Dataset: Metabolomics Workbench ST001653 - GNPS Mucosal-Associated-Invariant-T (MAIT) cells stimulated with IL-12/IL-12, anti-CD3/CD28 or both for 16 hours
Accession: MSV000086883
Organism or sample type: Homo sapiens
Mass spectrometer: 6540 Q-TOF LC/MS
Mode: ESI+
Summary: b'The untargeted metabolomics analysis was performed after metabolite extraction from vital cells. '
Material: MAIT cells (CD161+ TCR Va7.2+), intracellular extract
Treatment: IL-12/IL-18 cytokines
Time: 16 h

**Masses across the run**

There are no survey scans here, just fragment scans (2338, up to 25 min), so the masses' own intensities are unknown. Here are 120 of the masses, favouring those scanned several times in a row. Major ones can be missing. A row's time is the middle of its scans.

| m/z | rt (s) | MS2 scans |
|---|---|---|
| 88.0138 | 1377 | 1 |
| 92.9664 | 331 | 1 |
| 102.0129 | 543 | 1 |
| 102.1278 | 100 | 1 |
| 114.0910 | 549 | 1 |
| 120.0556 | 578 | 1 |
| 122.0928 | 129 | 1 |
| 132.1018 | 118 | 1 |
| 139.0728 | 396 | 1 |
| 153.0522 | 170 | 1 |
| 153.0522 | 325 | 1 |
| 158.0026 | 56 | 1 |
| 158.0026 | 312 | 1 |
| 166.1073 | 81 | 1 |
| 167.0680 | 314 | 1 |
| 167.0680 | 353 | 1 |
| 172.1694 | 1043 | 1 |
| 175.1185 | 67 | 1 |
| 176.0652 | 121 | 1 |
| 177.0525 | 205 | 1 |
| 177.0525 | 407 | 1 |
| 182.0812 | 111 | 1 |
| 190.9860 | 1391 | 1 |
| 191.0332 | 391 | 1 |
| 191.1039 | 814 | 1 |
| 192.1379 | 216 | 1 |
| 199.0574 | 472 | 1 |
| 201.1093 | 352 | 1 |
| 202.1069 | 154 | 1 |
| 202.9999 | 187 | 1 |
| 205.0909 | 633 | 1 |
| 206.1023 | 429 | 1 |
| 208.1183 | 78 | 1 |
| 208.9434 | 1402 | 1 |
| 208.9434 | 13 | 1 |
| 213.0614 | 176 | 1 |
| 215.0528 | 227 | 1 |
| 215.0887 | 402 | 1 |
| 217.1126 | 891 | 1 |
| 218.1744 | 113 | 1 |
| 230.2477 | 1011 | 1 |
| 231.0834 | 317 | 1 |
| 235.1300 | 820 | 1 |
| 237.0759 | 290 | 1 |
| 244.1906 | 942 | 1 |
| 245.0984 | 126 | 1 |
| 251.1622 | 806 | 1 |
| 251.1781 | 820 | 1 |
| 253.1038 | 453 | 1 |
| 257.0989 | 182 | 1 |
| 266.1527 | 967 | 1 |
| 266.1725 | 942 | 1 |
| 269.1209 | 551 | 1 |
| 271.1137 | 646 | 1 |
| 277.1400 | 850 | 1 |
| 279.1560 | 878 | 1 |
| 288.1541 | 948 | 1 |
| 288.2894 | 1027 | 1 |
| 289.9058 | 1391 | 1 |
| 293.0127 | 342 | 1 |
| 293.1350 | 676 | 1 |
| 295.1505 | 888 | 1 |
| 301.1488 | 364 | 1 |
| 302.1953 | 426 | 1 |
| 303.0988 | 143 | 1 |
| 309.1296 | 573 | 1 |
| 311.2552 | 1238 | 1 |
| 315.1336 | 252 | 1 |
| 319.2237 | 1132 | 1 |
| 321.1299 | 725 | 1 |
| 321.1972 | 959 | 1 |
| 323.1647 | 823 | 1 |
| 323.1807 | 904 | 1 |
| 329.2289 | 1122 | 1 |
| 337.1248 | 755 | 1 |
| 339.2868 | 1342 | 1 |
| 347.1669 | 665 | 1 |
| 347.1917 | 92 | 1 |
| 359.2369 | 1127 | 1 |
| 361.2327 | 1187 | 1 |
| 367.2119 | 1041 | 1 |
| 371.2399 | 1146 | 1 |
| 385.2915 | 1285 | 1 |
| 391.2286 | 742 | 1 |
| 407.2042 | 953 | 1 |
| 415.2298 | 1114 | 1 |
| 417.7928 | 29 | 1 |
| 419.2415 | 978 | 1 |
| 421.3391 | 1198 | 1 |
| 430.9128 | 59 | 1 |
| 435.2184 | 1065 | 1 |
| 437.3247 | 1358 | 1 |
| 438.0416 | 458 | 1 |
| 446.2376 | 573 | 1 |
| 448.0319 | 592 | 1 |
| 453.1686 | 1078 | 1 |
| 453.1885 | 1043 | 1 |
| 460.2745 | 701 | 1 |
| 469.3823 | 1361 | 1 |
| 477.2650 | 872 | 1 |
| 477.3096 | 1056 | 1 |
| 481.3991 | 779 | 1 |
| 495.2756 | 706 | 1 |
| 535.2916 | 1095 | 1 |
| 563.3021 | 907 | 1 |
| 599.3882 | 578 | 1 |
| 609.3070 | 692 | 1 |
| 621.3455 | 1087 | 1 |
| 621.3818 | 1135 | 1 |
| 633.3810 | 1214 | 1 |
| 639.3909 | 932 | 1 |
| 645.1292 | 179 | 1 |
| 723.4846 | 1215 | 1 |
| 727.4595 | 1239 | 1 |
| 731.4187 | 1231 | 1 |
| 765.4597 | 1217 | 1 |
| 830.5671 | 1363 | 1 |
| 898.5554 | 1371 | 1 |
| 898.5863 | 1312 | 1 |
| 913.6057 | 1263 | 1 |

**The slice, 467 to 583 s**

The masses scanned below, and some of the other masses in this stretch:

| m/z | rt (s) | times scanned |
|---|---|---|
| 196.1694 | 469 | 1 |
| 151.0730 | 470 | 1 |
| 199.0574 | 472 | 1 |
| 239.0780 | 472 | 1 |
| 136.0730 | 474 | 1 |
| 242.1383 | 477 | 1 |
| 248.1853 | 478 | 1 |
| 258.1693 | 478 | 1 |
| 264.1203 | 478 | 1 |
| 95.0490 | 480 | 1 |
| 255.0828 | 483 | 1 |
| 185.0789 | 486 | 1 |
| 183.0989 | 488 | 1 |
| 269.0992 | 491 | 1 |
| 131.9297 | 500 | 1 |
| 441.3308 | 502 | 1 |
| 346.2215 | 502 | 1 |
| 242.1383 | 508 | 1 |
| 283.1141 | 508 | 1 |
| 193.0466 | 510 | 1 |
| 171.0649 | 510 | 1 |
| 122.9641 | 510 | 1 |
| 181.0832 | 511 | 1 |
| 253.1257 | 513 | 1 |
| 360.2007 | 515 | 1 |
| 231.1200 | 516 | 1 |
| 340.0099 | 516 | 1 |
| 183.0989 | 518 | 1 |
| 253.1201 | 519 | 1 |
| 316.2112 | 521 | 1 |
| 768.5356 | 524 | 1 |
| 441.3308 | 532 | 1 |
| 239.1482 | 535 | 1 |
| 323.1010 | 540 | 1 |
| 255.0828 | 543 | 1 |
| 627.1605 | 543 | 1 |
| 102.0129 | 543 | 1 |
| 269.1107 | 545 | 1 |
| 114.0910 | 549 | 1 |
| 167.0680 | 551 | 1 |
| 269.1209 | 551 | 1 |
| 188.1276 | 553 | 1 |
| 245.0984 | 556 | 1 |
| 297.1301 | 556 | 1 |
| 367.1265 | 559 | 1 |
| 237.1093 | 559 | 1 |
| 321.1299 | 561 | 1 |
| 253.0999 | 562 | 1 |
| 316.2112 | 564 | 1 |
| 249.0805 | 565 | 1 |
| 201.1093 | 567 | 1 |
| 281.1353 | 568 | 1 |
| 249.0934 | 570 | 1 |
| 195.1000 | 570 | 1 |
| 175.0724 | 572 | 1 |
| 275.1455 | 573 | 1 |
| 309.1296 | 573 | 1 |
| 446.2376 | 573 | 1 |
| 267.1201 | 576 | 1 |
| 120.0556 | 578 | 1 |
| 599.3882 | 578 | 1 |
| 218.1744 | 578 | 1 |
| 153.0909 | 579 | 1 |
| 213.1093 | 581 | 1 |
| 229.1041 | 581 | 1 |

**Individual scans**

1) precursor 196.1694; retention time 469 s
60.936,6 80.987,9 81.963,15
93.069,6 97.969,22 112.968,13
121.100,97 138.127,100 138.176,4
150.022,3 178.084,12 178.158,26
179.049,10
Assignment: Tentative composition C12H22NO+. The call may need more than this one scan. Confidence 0.83.
Annotated peaks: 178.158 C12H20N+ (loss of H2O); 138.127 C9H16N+ (loss of C3H6O); 121.100 C9H13+ (loss of C3H9NO); 93.069 C7H9+ (loss of C5H13NO)

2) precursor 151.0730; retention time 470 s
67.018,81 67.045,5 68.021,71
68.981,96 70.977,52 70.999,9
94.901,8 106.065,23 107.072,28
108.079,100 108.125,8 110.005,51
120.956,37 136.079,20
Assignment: No confident formula. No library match.

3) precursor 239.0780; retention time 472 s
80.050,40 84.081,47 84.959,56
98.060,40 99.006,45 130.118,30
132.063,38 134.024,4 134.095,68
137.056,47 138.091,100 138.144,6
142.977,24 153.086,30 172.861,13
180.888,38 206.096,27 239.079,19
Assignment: No confident formula. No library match.

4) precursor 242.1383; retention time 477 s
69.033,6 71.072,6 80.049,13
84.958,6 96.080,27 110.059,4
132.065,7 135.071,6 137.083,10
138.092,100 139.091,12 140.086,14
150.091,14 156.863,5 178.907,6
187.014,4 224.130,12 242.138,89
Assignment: Tentative composition C12H20NO4+. Confidence 0.82.
Annotated peaks: 242.138 precursor; 150.091 C9H12NO+ (loss of C3H8O3); 138.092 C8H12NO+ (loss of C4H8O3); 132.065 C5H10NO3+ (loss of C7H10O); 80.049 C5H6N+ (loss of C7H14O4); 69.033 C4H5O+ (loss of C8H15NO3)

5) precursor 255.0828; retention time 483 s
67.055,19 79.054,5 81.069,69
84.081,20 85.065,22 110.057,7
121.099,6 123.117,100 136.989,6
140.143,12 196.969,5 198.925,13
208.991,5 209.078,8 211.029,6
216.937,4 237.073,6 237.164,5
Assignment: No confident formula. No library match.

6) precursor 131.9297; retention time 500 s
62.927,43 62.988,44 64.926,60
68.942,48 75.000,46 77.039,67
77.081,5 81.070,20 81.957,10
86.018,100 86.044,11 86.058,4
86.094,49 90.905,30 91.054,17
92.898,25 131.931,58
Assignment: Likely inorganic or metal-containing ion. This scan alone may not settle the call. Confidence 0.78.

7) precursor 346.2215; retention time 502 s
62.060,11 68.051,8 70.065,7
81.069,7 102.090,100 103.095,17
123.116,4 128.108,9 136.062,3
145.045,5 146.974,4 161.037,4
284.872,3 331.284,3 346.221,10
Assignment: Likely formula C17H31NO6 ([M+H]+, ion C17H32NO6+). Confidence 0.95.
Annotated peaks: 346.221 precursor; 128.108 C7H14NO+; 102.090 C5H12NO+; 81.069 C6H9+; 70.065 C4H8N+; 62.060 C2H8NO+
Ranked candidates for C17H31NO6 [M+H]+: CC1(C)CC(OC(=O)CCC(=O)OCCO)CC(C)(C)N1CCO (in silico), p=0.16; CC1(C)CC(OCCOC(=O)CCC(=O)O)CC(C)(C)N1CCO (in silico), p=0.05; not listed, p=0.79

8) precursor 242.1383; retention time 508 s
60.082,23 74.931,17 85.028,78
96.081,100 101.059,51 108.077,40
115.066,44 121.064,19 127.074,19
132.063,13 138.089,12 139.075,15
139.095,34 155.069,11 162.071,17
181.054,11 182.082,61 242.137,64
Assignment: Likely formula C12H19NO4 ([M+H]+, ion C12H20NO4+).

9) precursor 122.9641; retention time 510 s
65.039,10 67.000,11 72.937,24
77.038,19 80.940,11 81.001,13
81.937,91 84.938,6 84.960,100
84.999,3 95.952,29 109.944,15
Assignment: Likely inorganic or metal-containing ion. Confidence 0.80.

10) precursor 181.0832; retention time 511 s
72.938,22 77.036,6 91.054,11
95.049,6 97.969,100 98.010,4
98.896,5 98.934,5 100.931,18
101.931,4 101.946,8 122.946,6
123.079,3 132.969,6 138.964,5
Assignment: No confident formula. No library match.

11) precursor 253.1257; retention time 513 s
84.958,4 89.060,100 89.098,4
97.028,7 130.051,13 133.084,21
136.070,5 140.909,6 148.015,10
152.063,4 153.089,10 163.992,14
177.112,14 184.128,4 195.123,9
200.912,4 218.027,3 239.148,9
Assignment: No confident formula. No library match.

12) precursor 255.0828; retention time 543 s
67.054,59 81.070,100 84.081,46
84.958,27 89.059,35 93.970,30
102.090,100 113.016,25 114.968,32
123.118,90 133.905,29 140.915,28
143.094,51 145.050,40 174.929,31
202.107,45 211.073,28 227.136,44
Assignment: No confident formula. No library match.

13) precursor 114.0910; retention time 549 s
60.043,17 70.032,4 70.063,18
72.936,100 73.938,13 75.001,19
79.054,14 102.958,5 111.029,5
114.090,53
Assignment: Mass differences fit H2O + NH3 to 79.054. No confident formula. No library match.

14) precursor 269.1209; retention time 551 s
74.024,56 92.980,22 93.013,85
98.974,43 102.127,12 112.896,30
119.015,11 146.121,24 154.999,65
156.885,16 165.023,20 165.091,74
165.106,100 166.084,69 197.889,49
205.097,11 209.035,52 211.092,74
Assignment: No confident formula. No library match.

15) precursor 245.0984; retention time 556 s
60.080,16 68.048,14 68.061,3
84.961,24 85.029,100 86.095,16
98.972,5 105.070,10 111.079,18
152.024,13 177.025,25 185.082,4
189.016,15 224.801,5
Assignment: No confident formula. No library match.

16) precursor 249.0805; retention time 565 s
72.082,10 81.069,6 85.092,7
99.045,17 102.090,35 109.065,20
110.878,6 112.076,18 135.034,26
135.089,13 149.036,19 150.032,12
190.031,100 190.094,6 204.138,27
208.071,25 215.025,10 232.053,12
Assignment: Mass differences fit NH3 to 232.053. Tentative formulas, best first: C11H13N4OS+ 0.84. If right, neutral C11H12N4OS, [M+H]+. Assuming C11H13N4OS+: fragments: 232.053 C11H10N3OS+, 112.076 C6H10NO+, 109.065 C7H9O+, 81.069 C6H9+. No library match.

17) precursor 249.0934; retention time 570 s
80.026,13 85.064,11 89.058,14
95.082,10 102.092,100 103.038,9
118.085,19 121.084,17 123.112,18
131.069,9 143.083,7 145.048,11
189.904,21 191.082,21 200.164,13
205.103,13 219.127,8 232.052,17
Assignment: Mass differences fit CO2 to 205.103. No confident formula. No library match.

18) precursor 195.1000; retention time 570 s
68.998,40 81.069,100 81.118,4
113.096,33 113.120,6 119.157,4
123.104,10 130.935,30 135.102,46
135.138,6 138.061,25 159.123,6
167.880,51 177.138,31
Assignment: No confident formula. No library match.

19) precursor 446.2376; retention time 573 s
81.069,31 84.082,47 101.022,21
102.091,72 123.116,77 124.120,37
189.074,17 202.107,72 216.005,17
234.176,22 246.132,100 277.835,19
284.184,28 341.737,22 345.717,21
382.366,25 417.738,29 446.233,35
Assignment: Mass differences fit C6H10O5 to 284.184. No confident formula. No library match.

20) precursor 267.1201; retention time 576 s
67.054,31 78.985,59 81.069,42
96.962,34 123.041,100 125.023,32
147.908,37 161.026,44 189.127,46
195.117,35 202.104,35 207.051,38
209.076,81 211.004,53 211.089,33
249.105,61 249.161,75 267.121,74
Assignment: Tentative composition C12H20NaO5+. Some main peaks are unassigned, so the spectrum may be mixed.

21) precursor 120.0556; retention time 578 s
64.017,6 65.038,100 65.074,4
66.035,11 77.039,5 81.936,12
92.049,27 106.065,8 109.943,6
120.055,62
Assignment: [M+H]+ of C6H5N3, probably Benzotriazole, c1ccc2n[nH]nc2c1. Confidence 0.88. Likely class: Benzotriazoles.
Annotated peaks: 120.055 precursor; 65.038 C5H5+ (loss of CHN3)
Ranked candidates for C6H5N3 [M+H]+: Benzotriazole, c1ccc2n[nH]nc2c1, p=0.88; not listed, p=0.12

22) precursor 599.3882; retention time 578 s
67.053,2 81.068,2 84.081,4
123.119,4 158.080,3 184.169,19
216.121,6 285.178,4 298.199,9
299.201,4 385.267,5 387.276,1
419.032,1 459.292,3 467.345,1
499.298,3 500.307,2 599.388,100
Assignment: No confident formula. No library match.

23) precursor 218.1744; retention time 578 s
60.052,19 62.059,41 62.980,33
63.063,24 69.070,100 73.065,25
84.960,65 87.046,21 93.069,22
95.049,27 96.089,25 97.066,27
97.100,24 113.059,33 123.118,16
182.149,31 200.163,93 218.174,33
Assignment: Tentative composition C11H24NO3+.

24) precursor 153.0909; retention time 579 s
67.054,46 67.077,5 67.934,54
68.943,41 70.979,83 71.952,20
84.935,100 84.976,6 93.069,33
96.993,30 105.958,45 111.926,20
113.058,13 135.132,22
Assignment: Composition C9H13O2+; not identified further. Some main peaks are unassigned, so the spectrum may be mixed.

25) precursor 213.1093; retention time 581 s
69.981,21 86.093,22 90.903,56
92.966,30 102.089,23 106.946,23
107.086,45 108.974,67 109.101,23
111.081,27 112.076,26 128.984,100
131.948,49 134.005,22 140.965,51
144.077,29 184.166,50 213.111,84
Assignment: No confident formula. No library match.

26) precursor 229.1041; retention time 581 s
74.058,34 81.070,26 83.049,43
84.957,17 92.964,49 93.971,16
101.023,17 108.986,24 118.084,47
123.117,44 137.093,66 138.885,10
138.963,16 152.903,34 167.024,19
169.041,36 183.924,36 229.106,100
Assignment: No confident formula. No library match.

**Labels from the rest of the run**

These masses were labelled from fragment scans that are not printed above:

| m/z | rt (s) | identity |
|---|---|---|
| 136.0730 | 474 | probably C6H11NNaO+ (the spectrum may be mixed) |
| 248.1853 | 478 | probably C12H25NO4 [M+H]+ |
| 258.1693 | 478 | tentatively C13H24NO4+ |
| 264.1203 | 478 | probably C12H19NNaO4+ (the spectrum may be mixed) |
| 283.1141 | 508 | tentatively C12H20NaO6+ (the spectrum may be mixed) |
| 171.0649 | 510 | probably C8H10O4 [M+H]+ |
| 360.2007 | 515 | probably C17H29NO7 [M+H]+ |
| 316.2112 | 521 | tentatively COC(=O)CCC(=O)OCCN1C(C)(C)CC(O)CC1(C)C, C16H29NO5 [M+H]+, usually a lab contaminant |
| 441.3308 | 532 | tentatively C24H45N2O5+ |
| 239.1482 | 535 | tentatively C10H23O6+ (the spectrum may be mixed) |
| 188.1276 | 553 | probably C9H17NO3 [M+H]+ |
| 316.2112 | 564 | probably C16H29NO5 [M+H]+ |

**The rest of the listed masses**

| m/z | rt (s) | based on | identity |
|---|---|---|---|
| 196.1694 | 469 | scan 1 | tentatively C12H22NO+ |
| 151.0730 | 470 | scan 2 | unassigned |
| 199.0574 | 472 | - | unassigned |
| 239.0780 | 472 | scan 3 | unassigned |
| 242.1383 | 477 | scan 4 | tentatively C12H20NO4+ |
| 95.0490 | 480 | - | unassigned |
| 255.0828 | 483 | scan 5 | unassigned |
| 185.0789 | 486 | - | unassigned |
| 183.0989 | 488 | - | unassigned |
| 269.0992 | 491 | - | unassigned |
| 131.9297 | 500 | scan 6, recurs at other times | probably an inorganic or metal-containing ion (perhaps background, or a peak's tail) |
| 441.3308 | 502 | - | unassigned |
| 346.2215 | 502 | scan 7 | probably C17H31NO6 [M+H]+ |
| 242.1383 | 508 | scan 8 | probably C12H19NO4 [M+H]+ |
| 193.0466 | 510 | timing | probably [M+Na]+ of the molecule that gives 171.0649 (C8H10O4) |
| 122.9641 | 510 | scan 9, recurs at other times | probably an inorganic or metal-containing ion (perhaps background, or a peak's tail) |
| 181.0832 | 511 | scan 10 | unassigned |
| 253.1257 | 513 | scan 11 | unassigned |
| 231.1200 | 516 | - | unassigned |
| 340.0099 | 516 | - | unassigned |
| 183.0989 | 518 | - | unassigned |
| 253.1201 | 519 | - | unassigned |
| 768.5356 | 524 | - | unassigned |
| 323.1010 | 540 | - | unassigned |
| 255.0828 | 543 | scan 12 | unassigned |
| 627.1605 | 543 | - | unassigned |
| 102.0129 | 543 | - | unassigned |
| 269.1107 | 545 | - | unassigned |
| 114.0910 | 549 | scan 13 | unassigned |
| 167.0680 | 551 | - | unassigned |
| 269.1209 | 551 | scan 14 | unassigned |
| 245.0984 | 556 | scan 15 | unassigned |
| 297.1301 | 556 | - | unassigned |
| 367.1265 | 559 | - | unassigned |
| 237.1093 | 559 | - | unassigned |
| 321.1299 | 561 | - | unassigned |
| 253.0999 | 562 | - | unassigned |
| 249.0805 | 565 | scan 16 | unassigned |
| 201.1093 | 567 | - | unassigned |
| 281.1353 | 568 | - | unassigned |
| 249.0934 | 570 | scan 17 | unassigned |
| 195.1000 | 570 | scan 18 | unassigned |
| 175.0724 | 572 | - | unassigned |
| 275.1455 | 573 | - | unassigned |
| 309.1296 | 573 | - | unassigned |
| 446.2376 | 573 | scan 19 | unassigned |
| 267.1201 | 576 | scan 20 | tentatively C12H20NaO5+ (the spectrum may be mixed) |
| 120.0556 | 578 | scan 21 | likely Benzotriazole, C6H5N3 [M+H]+, usually a lab contaminant |
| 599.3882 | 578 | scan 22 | unassigned |
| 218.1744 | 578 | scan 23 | tentatively C11H24NO3+ |
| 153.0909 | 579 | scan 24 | probably C9H13O2+ (the spectrum may be mixed) |
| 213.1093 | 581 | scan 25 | unassigned |
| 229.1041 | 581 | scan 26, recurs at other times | unassigned (perhaps background, or a peak's tail) |

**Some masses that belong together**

- At 510 s, 2 masses probably come from one molecule, C8H10O4: 171.0649 [M+H]+ and 193.0466 [M+Na]+.